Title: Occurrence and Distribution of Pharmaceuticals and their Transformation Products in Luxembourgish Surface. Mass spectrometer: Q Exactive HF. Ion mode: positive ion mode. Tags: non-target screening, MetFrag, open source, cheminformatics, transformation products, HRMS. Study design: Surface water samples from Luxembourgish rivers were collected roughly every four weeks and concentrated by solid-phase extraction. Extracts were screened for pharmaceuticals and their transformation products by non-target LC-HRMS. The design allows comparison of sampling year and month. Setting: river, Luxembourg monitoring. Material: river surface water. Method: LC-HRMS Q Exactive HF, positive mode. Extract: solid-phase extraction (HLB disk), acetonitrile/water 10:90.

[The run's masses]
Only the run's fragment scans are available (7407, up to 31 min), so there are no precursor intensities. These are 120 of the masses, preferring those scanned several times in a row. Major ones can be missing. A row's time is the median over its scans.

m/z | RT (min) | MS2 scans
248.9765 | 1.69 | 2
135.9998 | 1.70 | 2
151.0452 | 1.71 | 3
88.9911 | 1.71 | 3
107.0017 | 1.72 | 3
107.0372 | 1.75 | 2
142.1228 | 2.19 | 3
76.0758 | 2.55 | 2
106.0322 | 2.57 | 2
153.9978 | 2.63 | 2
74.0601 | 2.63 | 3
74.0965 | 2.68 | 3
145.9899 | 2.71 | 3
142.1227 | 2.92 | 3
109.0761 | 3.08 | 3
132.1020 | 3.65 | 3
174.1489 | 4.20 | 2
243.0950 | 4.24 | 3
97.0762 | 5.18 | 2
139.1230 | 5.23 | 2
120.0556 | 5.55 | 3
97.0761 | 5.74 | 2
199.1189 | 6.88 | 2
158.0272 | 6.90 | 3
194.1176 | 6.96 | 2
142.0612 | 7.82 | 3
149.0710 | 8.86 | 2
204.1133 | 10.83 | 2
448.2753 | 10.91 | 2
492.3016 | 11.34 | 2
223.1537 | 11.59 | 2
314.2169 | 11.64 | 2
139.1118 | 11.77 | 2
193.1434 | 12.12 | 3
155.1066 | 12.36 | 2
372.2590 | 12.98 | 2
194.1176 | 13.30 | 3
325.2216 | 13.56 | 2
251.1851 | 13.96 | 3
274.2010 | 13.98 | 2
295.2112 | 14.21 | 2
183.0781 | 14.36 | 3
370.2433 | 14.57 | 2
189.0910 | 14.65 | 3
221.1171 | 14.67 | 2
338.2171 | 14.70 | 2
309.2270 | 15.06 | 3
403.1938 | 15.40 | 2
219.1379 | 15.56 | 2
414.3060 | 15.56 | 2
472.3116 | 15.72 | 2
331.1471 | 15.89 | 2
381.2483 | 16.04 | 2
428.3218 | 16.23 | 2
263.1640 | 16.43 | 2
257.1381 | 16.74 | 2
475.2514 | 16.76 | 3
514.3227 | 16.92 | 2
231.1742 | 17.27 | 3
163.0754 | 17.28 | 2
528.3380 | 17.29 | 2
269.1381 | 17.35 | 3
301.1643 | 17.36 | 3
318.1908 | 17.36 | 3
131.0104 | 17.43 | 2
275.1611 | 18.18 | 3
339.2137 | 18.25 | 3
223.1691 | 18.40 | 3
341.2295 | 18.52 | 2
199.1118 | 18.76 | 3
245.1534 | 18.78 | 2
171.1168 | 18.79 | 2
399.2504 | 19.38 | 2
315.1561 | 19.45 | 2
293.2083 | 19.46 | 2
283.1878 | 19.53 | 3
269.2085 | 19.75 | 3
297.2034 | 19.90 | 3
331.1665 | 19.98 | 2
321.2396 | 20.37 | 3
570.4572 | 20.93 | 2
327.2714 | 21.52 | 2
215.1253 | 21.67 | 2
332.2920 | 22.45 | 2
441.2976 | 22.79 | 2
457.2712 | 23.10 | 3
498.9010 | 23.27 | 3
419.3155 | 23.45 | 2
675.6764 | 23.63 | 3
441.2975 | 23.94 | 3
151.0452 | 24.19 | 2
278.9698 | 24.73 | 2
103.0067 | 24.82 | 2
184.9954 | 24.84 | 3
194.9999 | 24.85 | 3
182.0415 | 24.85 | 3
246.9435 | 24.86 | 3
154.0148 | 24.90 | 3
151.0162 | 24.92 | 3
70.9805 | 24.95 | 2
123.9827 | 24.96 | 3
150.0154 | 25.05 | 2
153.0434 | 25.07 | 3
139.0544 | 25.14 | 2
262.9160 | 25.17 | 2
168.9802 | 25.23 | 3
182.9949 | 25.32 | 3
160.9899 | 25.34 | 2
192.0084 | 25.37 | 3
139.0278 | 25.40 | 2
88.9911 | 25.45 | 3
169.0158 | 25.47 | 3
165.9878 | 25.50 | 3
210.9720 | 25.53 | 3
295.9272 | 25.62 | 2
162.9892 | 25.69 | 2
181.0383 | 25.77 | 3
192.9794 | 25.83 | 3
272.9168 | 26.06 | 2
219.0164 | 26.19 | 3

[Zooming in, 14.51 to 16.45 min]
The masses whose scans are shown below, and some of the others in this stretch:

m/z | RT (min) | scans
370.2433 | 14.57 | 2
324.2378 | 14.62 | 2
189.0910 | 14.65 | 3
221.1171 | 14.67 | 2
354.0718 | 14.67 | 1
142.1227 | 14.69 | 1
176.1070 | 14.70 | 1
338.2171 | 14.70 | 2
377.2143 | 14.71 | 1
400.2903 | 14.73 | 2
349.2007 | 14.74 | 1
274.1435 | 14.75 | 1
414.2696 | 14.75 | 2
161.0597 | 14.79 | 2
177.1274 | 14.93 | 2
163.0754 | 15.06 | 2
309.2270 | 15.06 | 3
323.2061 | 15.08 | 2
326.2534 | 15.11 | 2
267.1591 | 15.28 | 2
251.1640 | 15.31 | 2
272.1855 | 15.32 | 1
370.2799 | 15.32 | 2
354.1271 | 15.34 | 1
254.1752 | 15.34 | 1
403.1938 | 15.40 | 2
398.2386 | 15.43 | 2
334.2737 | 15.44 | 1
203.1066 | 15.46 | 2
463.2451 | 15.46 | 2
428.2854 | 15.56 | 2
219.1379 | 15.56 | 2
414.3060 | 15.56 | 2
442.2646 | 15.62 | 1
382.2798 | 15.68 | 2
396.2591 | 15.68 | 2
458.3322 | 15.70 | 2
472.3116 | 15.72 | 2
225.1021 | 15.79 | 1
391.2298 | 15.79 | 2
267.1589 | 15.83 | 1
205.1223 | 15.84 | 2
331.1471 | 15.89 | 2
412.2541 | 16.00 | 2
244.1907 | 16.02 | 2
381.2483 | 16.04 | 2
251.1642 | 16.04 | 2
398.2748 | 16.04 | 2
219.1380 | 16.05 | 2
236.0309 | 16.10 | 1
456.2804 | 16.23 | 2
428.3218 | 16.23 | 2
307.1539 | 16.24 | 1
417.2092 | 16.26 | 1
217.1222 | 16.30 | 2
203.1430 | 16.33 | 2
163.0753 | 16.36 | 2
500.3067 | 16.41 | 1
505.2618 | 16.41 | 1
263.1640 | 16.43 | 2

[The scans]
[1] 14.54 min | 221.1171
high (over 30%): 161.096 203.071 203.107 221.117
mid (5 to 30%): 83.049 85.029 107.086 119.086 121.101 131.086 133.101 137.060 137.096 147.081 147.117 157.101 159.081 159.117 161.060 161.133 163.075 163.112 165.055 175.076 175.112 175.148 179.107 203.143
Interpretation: Composition C13H17O3+; not identified further.
Peak formulas, by exact mass: m/z 221.117 precursor; m/z 203.107 C13H15O2+ loss of H2O; m/z 179.107 C11H15O2+ loss of C2H2O; m/z 175.112 C12H15O+ loss of CH2O2; m/z 175.076 C11H11O2+ loss of C2H6O; m/z 165.055 C9H9O3+ loss of C4H8; m/z 163.112 C11H15O+ loss of C2H2O2; m/z 163.075 C10H11O2+ loss of C3H6O; m/z 161.096 C11H13O+ loss of C2H4O2; m/z 161.060 C10H9O2+ loss of C3H8O; m/z 159.117 C12H15+ loss of CH2O3; m/z 159.081 C11H11O+ loss of C2H6O2; m/z 157.101 C12H13+ loss of CH2O2 + H2O; m/z 147.117 C11H15+ loss of C2H2O3; m/z 147.081 C10H11O+ loss of C3H6O2; m/z 137.096 C9H13O+ loss of C4H4O2; m/z 137.060 C8H9O2+ loss of C5H8O; m/z 133.101 C10H13+ loss of C3H4O3; m/z 131.086 C10H11+ loss of C3H6O3; m/z 121.101 C9H13+ loss of C4H4O3; m/z 119.086 C9H11+ loss of C4H6O3; m/z 107.086 C8H11+ loss of C5H6O3; m/z 85.029 C4H5O2+ loss of C9H12O; m/z 83.049 C5H7O+ loss of C8H10O2

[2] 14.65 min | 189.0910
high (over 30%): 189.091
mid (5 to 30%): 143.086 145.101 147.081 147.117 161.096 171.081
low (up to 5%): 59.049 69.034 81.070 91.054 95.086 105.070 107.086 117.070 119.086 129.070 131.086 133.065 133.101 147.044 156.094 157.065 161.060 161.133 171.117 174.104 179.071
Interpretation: Composition C12H13O2+; not identified further.
Peak formulas, by exact mass: m/z 189.091 precursor; m/z 171.081 C12H11O+ loss of H2O; m/z 161.096 C11H13O+ loss of CO; m/z 161.060 C10H9O2+ loss of C2H4; m/z 147.081 C10H11O+ loss of C2H2O; m/z 147.044 C9H7O2+ loss of C3H6; m/z 145.101 C11H13+ loss of CO2; m/z 143.086 C11H11+ loss of CH2O2; m/z 133.101 C10H13+ loss of C2O2; m/z 133.065 C9H9O+ loss of C3H4O; m/z 131.086 C10H11+ loss of C2H2O2; m/z 129.070 C10H9+ loss of C2H4O2; m/z 119.086 C9H11+ loss of C3H2O2; m/z 117.070 C9H9+ loss of C3H4O2; m/z 107.086 C8H11+ loss of C4H2O2; m/z 105.070 C8H9+ loss of C4H4O2; m/z 91.054 C7H7+ loss of C5H6O2; m/z 81.070 C6H9+ loss of C6H4O2

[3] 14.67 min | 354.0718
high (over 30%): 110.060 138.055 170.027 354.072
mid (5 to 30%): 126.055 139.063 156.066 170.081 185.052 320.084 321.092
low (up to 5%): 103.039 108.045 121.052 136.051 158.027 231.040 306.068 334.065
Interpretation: 4'-O-Demethyl pantoprazole sulfide, C15H13F2N3O3S, [M+H]+, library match (level 2). SMILES [nH]1c(SCc2[nH]ccc(=O)c2OC)nc2ccc(OC(F)F)cc12 Stereochemistry is not determined.
Peak formulas, by exact mass: m/z 354.072 precursor; m/z 321.092 C15H13F2N3O3+•; m/z 320.084 C15H12F2N3O3+ loss of H2S; m/z 306.068 C14H10F2N3O3+ loss of CH4S; m/z 170.027 C7H8NO2S+ (*SCc1[nH]ccc(=O)c1OC); m/z 138.055 C7H8NO2+ (*Cc1[nH]ccc(=O)c1OC); m/z 126.055 C6H8NO2+ (*c1[nH]ccc(=O)c1OC); m/z 110.060 C6H8NO+; m/z 108.045 C6H6NO+

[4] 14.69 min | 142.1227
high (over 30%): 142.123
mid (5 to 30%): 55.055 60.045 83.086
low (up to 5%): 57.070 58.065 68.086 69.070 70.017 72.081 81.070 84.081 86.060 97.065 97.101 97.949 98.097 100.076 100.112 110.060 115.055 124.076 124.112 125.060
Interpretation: Composition C8H16NO+; not identified further.
Peak formulas, by exact mass: m/z 142.123 precursor; m/z 100.112 C6H14N+ loss of C2H2O; m/z 97.101 C7H13+ loss of CH3NO; m/z 86.060 C4H8NO+ loss of C4H8; m/z 83.086 C6H11+ loss of C2H5NO; m/z 69.070 C5H9+ loss of C3H7NO; m/z 60.045 C2H6NO+ loss of C6H10; m/z 58.065 C3H8N+ loss of C5H8O; m/z 57.070 C4H9+ loss of C4H7NO; m/z 55.055 C4H7+ loss of C4H9NO

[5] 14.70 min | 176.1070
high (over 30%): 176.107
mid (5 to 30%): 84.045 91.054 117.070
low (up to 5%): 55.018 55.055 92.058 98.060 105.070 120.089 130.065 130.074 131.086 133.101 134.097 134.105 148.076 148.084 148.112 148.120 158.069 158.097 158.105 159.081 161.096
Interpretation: C11H14NO+; most likely C11H13NO as [M+H]+. No structure assigned.
Peak formulas, by exact mass: m/z 176.107 precursor; m/z 159.081 C11H11O+ loss of NH3; m/z 158.097 C11H12N+ loss of H2O; m/z 148.112 C10H14N+ loss of CO; m/z 148.076 C9H10NO+ loss of C2H4; m/z 134.097 C9H12N+ loss of C2H2O; m/z 133.101 C10H13+ loss of HNCO; m/z 131.086 C10H11+ loss of CH3NO; m/z 117.070 C9H9+ loss of C2H5NO; m/z 91.054 C7H7+ loss of C4H7NO; m/z 84.045 C4H6NO+ loss of C7H8
Possible structures (probability): O=C1CCC(Cc2ccccc2)N1 as [M+H]+, p=20%; 4-amino-5-phenylpentanoic acid, NC(CCC(=O)O)Cc1ccccc1 as [M+H-H2O]+, p=3%; not listed, p=77%

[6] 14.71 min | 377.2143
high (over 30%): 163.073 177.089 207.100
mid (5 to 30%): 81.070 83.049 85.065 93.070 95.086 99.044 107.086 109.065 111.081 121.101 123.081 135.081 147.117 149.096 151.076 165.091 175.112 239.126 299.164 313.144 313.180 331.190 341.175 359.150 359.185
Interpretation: [M+H]+ of C14H28N6O6; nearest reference n1c(N(CO)COC)nc(N(COC)COC)nc1N(COC)COC, or a close isomer.
Peak formulas, by exact mass: m/z 239.126 C11H17N3O3+•; m/z 207.100 C8H11N6O+; m/z 177.089 C7H9N6+; m/z 163.073 C6H7N6+; m/z 149.096 C10H13O+; m/z 135.081 C9H11O+; m/z 123.081 C8H11O+; m/z 121.101 C9H13+; m/z 111.081 C7H11O+; m/z 109.065 C7H9O+; m/z 107.086 C8H11+; m/z 99.044 C5H7O2+; m/z 95.086 C7H11+; m/z 93.070 C7H9+; m/z 85.065 C5H9O+; m/z 81.070 C6H9+

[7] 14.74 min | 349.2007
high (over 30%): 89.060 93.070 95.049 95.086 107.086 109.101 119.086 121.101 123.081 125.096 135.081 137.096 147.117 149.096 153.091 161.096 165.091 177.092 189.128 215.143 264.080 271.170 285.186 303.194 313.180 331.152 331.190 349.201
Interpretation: Composition C20H29O5+; not identified further.
Peak formulas, by exact mass: m/z 349.201 precursor; m/z 331.190 C20H27O4+ loss of H2O; m/z 313.180 C20H25O3+ loss of 2 H2O; m/z 285.186 C19H25O2+ loss of CH2O2 + H2O; m/z 271.170 C18H23O2+ loss of C2H6O3; m/z 215.143 C15H19O+ loss of C5H10O4; m/z 189.128 C13H17O+ loss of C7H12O4; m/z 177.092 C11H13O2+ loss of C9H16O3; m/z 165.091 C10H13O2+ loss of C10H16O3; m/z 161.096 C11H13O+ loss of C9H16O4; m/z 153.091 C9H13O2+ loss of C11H16O3; m/z 149.096 C10H13O+; m/z 147.117 C11H15+; m/z 137.096 C9H13O+; m/z 135.081 C9H11O+; m/z 125.096 C8H13O+; m/z 123.081 C8H11O+; m/z 121.101 C9H13+; m/z 119.086 C9H11+; m/z 109.101 C8H13+; m/z 107.086 C8H11+; m/z 95.086 C7H11+; m/z 95.049 C6H7O+; m/z 93.070 C7H9+

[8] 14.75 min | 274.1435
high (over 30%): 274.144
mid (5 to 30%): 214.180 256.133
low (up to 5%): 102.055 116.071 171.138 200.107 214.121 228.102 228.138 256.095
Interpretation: Composition C16H20NO3+; not identified further.
Peak formulas, by exact mass: m/z 274.144 precursor; m/z 256.133 C16H18NO2+ loss of H2O; m/z 228.138 C15H18NO+ loss of CH2O2; m/z 200.107 C13H14NO+ loss of C3H6O2; m/z 116.071 C5H10NO2+ loss of C11H10O

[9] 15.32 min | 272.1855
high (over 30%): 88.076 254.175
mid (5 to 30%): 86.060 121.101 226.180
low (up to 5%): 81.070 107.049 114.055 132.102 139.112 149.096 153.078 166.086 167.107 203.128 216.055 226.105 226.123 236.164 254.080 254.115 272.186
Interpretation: C14H26NO4+; most likely C14H25NO4 as [M+H]+. No structure assigned.
Peak formulas, by exact mass: m/z 272.186 precursor; m/z 254.175 C14H24NO3+ loss of H2O; m/z 226.180 C13H24NO2+ loss of CH2O2; m/z 121.101 C9H13+ loss of C5H13NO4; m/z 88.076 C4H10NO+ loss of C10H16O3; m/z 86.060 C4H8NO+ loss of C10H18O3
Possible structures for C14H25NO4 [M+H]+ (probability): O=C(O)CCCCCCCCC(=O)N1CCOCC1 (in silico), p=16%; not listed, p=84%

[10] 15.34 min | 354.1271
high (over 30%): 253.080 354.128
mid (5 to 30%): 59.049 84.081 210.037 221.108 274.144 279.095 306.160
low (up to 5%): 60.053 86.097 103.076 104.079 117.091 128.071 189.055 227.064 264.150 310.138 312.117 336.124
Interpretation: C19H20N3O2S+; most likely C19H19N3O2S as [M+H]+. No structure assigned. Class: Benzothiazepines.
Peak formulas, by exact mass: m/z 354.128 precursor; m/z 306.160 C19H20N3O+ loss of OS; m/z 279.095 C17H15N2S+ loss of C2H5NO2; m/z 253.080 C15H13N2S+ loss of C4H7NO2; m/z 221.108 C15H13N2+ loss of C4H7NO2S; m/z 210.037 C13H8NS+ loss of C6H12N2O2; m/z 103.076 C5H11O2+; m/z 84.081 C5H10N+; m/z 59.049 C3H7O+
Possible structures for C19H19N3O2S [M+H]+ (probability): O=C(O)CN1CCN(C2=Nc3ccccc3Sc3ccccc32)CC1 (in silico), p=22%; not listed, p=78%

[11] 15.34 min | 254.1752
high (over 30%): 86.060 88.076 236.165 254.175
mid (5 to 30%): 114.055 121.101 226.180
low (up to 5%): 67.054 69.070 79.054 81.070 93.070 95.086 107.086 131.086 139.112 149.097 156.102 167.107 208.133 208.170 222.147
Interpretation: Comes out with scan 9, and the two masses fit one molecule, C14H25NO4, as [M+H]+ there and [M+H-H2O]+ here. That would make the ion C14H24NO3+.
Peak formulas, by exact mass: m/z 254.175 precursor; m/z 236.165 C14H22NO2+ loss of H2O; m/z 226.180 C13H24NO2+ loss of CO; m/z 121.101 C9H13+ loss of C5H11NO3; m/z 114.055 C5H8NO2+ loss of C9H16O; m/z 88.076 C4H10NO+ loss of C10H14O2; m/z 86.060 C4H8NO+ loss of C10H16O2

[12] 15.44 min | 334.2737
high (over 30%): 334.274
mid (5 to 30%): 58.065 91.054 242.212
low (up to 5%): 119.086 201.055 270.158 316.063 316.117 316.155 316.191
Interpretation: C21H36NO2+; most likely C21H36NO2 as [M]+. No structure assigned.
Peak formulas, by exact mass: m/z 334.274 precursor; m/z 242.212 C14H28NO2+ loss of C7H8; m/z 91.054 C7H7+; m/z 58.065 C3H8N+
Possible structures for C21H36NO2 [M]+ (probability): C[N+](C)(CCCCCCCCCCCC(=O)O)Cc1ccccc1 (in silico), p=20%; not listed, p=80%

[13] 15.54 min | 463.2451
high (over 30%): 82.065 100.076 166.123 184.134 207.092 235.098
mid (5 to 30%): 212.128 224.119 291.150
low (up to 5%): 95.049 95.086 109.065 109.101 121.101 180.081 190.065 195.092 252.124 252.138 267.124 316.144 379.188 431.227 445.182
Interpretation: C25H31N6O3+; most likely C25H30N6O3 as [M+H]+. No structure assigned.
Peak formulas, by exact mass: m/z 291.150 C19H19N2O+ loss of C6H12N4O2; m/z 235.098 C14H11N4+; m/z 224.119 C14H14N3+; m/z 212.128 C11H18NO3+; m/z 207.092 C14H11N2+; m/z 184.134 C10H18NO2+; m/z 166.123 C10H16NO+; m/z 100.076 C5H10NO+; m/z 82.065 C5H8N+

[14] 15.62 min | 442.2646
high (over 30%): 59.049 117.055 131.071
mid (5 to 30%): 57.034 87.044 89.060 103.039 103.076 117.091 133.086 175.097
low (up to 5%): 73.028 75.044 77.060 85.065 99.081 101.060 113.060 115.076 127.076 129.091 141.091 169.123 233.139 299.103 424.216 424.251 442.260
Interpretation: C19H40NO10+; most likely C19H36O10 as [M+NH4]+. No structure assigned.
Peak formulas, by exact mass: m/z 175.097 C8H15O4+; m/z 133.086 C6H13O3+; m/z 131.071 C6H11O3+; m/z 117.091 C6H13O2+; m/z 117.055 C5H9O3+; m/z 103.076 C5H11O2+; m/z 103.039 C4H7O3+; m/z 89.060 C4H9O2+; m/z 87.044 C4H7O2+; m/z 59.049 C3H7O+; m/z 57.034 C3H5O+

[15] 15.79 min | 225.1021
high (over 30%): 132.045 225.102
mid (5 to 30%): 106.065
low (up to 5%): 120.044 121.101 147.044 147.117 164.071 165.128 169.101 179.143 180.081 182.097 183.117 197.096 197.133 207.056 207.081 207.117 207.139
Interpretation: Composition C14H13N2O+; not identified further.
Peak formulas, by exact mass: m/z 225.102 precursor; m/z 132.045 C8H6NO+ loss of C6H7N; m/z 106.065 C7H8N+ loss of C7H5NO

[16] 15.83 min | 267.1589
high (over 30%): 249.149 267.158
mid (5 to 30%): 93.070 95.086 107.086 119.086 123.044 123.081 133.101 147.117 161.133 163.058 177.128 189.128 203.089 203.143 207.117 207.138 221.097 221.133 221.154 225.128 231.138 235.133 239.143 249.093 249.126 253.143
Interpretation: Composition C15H23O4+; not identified further.
Peak formulas, by exact mass: m/z 267.158 precursor; m/z 253.143 C14H21O4+ loss of CH2; m/z 249.149 C15H21O3+ loss of H2O; m/z 235.133 C14H19O3+ loss of CH4O; m/z 231.138 C15H19O2+ loss of 2 H2O; m/z 221.154 C14H21O2+ loss of CH2O2; m/z 207.138 C13H19O2+ loss of C2H4O2; m/z 203.143 C14H19O+ loss of CH2O2 + H2O; m/z 189.128 C13H17O+ loss of C2H6O3; m/z 177.128 C12H17O+ loss of C3H6O3; m/z 161.133 C12H17+ loss of C3H6O4; m/z 147.117 C11H15+ loss of C4H8O4; m/z 133.101 C10H13+ loss of C5H10O4; m/z 123.081 C8H11O+ loss of C7H12O3; m/z 123.044 C7H7O2+ loss of C8H16O2; m/z 119.086 C9H11+ loss of C6H12O4; m/z 107.086 C8H11+ loss of C7H12O4; m/z 95.086 C7H11+ loss of C8H12O4; m/z 93.070 C7H9+ loss of C8H14O4

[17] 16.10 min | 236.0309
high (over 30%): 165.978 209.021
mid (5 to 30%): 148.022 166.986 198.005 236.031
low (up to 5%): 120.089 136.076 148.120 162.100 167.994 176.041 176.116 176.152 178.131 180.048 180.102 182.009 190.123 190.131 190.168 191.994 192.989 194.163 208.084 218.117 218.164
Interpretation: C10H10N3S2+; most likely C10H9N3S2 as [M+H]+. No structure assigned. Class: Benzothiazoles.
Peak formulas, by exact mass: m/z 236.031 precursor; m/z 209.021 C9H9N2S2+ loss of HCN; m/z 166.986 C7H5NS2+•; m/z 165.978 C7H4NS2+ loss of C3H6N2; m/z 148.022 C8H6NS+ loss of C2H4N2S

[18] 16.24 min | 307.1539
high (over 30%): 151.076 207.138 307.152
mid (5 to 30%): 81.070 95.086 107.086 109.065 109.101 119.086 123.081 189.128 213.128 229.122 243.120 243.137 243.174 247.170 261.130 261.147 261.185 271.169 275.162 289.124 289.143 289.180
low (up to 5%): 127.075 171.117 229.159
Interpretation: Composition C17H23O5+; not identified further.
Peak formulas, by exact mass: m/z 307.152 precursor; m/z 289.143 C17H21O4+ loss of H2O; m/z 243.137 C16H19O2+ loss of CH2O2 + H2O; m/z 229.159 C16H21O+ loss of CH2O4; m/z 229.122 C15H17O2+ loss of C2H6O3; m/z 213.128 C15H17O+ loss of C2H6O4; m/z 207.138 C13H19O2+ loss of C4H4O3; m/z 189.128 C13H17O+ loss of C4H6O4; m/z 171.117 C13H15+ loss of C4H8O5; m/z 151.076 C9H11O2+ loss of C8H12O3; m/z 127.075 C7H11O2+ loss of C10H12O3; m/z 123.081 C8H11O+ loss of C9H12O4; m/z 119.086 C9H11+ loss of C8H12O5; m/z 109.101 C8H13+ loss of C9H10O5; m/z 109.065 C7H9O+ loss of C10H14O4; m/z 107.086 C8H11+; m/z 95.086 C7H11+; m/z 81.070 C6H9+

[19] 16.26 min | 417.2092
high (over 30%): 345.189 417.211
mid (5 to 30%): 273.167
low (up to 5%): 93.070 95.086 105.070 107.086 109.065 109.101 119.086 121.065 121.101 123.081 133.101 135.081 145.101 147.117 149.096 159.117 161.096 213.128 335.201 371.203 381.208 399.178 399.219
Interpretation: C18H34NaO9+; most likely C18H34O9 as [M+Na]+. No structure assigned.
Peak formulas, by exact mass: m/z 417.211 precursor; m/z 345.189 C15H30NaO7+ loss of C3H4O2; m/z 273.167 C12H26NaO5+ loss of C6H8O4
Possible structures for C18H34O9 [M+Na]+ (probability): O=C(O)CCOCCCOCCCOCCCOCCCOCCC(=O)O (in silico), p=15%; C=CCOCCOCCOCCOCCOCCOCCOCCC(=O)O, p=8%; not listed, p=77%

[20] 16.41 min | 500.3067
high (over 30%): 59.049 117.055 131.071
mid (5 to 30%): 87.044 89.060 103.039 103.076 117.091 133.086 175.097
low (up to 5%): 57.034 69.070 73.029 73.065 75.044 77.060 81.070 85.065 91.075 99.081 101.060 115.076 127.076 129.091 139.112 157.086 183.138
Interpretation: C22H46NO11+; most likely C22H42O11 as [M+NH4]+. No structure assigned.
Peak formulas, by exact mass: m/z 175.097 C8H15O4+; m/z 133.086 C6H13O3+; m/z 131.071 C6H11O3+; m/z 117.091 C6H13O2+; m/z 117.055 C5H9O3+; m/z 103.076 C5H11O2+; m/z 103.039 C4H7O3+; m/z 89.060 C4H9O2+; m/z 87.044 C4H7O2+; m/z 59.049 C3H7O+

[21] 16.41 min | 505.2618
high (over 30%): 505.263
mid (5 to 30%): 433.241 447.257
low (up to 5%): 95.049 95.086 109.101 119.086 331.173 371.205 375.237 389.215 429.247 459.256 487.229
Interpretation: Elutes with scan 20, and together they fit one molecule, C22H42O11, as [M+NH4]+ there and [M+Na]+ here. That would make the ion C22H42NaO11+.
Peak formulas, by exact mass: m/z 505.263 precursor; m/z 447.257 C20H40NaO9+ loss of C2H2O2; m/z 433.241 C19H38NaO9+ loss of C3H4O2; m/z 389.215 C17H34NaO8+ loss of C5H8O3
Possible structures for C22H42O11 [M+Na]+ (probability): C=CCOCCOCCOCCOCCOCCOCCOCCOCCOCCC(=O)O, p=42%; CCCCCC(=O)OCCOCCOCCOCCOCCOCCOCCOCC(=O)O, p=17%; O=C(O)CCOCCOCCOCCOCCOCCOCCOCCOC1CCCCO1, p=8%; not listed, p=33%

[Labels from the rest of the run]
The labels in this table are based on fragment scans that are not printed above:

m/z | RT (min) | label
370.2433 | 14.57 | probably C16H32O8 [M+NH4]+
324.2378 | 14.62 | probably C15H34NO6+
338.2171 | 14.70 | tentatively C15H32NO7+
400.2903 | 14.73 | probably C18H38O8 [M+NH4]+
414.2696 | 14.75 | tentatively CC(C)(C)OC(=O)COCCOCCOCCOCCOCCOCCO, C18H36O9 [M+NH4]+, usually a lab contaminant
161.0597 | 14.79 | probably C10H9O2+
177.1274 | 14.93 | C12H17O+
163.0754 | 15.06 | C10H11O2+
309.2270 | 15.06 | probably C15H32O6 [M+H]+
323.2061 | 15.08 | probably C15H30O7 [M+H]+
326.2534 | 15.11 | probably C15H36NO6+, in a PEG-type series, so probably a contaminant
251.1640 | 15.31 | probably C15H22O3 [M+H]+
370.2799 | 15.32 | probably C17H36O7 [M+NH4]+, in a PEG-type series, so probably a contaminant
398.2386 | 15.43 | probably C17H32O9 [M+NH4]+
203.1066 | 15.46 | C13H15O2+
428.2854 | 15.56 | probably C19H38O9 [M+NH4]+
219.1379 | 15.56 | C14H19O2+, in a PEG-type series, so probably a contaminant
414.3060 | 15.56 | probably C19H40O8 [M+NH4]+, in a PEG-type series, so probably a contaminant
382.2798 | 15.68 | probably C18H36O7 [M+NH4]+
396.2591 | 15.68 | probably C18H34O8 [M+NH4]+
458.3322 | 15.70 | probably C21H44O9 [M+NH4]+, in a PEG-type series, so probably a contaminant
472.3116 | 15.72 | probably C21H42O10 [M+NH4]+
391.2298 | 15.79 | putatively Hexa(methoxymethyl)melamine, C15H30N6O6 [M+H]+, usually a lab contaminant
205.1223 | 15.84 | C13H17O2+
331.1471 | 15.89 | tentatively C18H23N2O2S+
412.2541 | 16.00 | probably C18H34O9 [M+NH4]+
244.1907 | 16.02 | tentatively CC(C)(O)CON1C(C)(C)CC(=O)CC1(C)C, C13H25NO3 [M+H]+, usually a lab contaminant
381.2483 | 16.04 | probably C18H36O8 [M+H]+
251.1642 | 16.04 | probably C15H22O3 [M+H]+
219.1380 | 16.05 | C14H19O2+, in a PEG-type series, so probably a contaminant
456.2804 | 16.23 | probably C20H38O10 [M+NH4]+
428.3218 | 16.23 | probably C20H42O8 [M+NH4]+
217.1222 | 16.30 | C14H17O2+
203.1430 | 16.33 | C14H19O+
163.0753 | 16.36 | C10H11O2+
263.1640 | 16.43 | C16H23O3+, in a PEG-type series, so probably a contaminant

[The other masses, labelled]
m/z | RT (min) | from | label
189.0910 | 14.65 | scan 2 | C12H13O2+
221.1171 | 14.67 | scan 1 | C13H17O3+
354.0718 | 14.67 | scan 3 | putatively 4'-O-Demethyl pantoprazole sulfide, C15H13F2N3O3S [M+H]+
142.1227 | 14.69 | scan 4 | C8H16NO+
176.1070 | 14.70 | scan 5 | probably C11H13NO [M+H]+
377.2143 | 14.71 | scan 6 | tentatively COCN(CO)c1nc(N(COC)COC)nc(N(COC)COC)n1 or an isomer, C14H28N6O6 [M+H]+, usually a lab contaminant
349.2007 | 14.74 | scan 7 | C20H29O5+
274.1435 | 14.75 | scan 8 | C16H20NO3+
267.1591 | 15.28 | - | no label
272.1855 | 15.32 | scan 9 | probably C14H25NO4 [M+H]+
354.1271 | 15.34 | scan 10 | probably C19H19N3O2S [M+H]+
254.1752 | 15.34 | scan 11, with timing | probably [M+H-H2O]+ of the molecule that gives 272.1855 (C14H25NO4)
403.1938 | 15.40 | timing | probably [M+Na]+ of the molecule that gives 398.2386 (C17H32O9)
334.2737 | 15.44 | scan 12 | probably C21H36NO2 [M]+
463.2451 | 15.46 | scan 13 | probably C25H30N6O3 [M+H]+
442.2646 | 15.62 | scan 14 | probably C19H36O10 [M+NH4]+
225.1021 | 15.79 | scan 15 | C14H13N2O+
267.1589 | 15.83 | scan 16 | C15H23O4+
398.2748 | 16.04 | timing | probably [M+NH4]+ of the molecule that gives 381.2483 (C18H36O8)
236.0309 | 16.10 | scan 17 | probably C10H9N3S2 [M+H]+
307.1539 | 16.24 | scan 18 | C17H23O5+
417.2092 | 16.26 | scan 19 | probably C18H34O9 [M+Na]+
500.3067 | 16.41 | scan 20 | probably C22H42O11 [M+NH4]+
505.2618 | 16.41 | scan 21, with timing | probably [M+Na]+ of the molecule that gives 500.3067 (C22H42O11)

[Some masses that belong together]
- At 15.32 min, 2 masses probably come from one molecule, C14H25NO4: 272.1855 [M+H]+ and 254.1752 [M+H-H2O]+.
- At 15.43 min, 2 masses probably come from one molecule, C17H32O9: 398.2386 [M+NH4]+ and 403.1938 [M+Na]+.
- At 16.04 min, 2 masses probably come from one molecule, C18H36O8: 381.2483 [M+H]+ and 398.2748 [M+NH4]+.
- At 16.41 min, 2 masses probably come from one molecule, C22H42O11: 500.3067 [M+NH4]+ and 505.2618 [M+Na]+.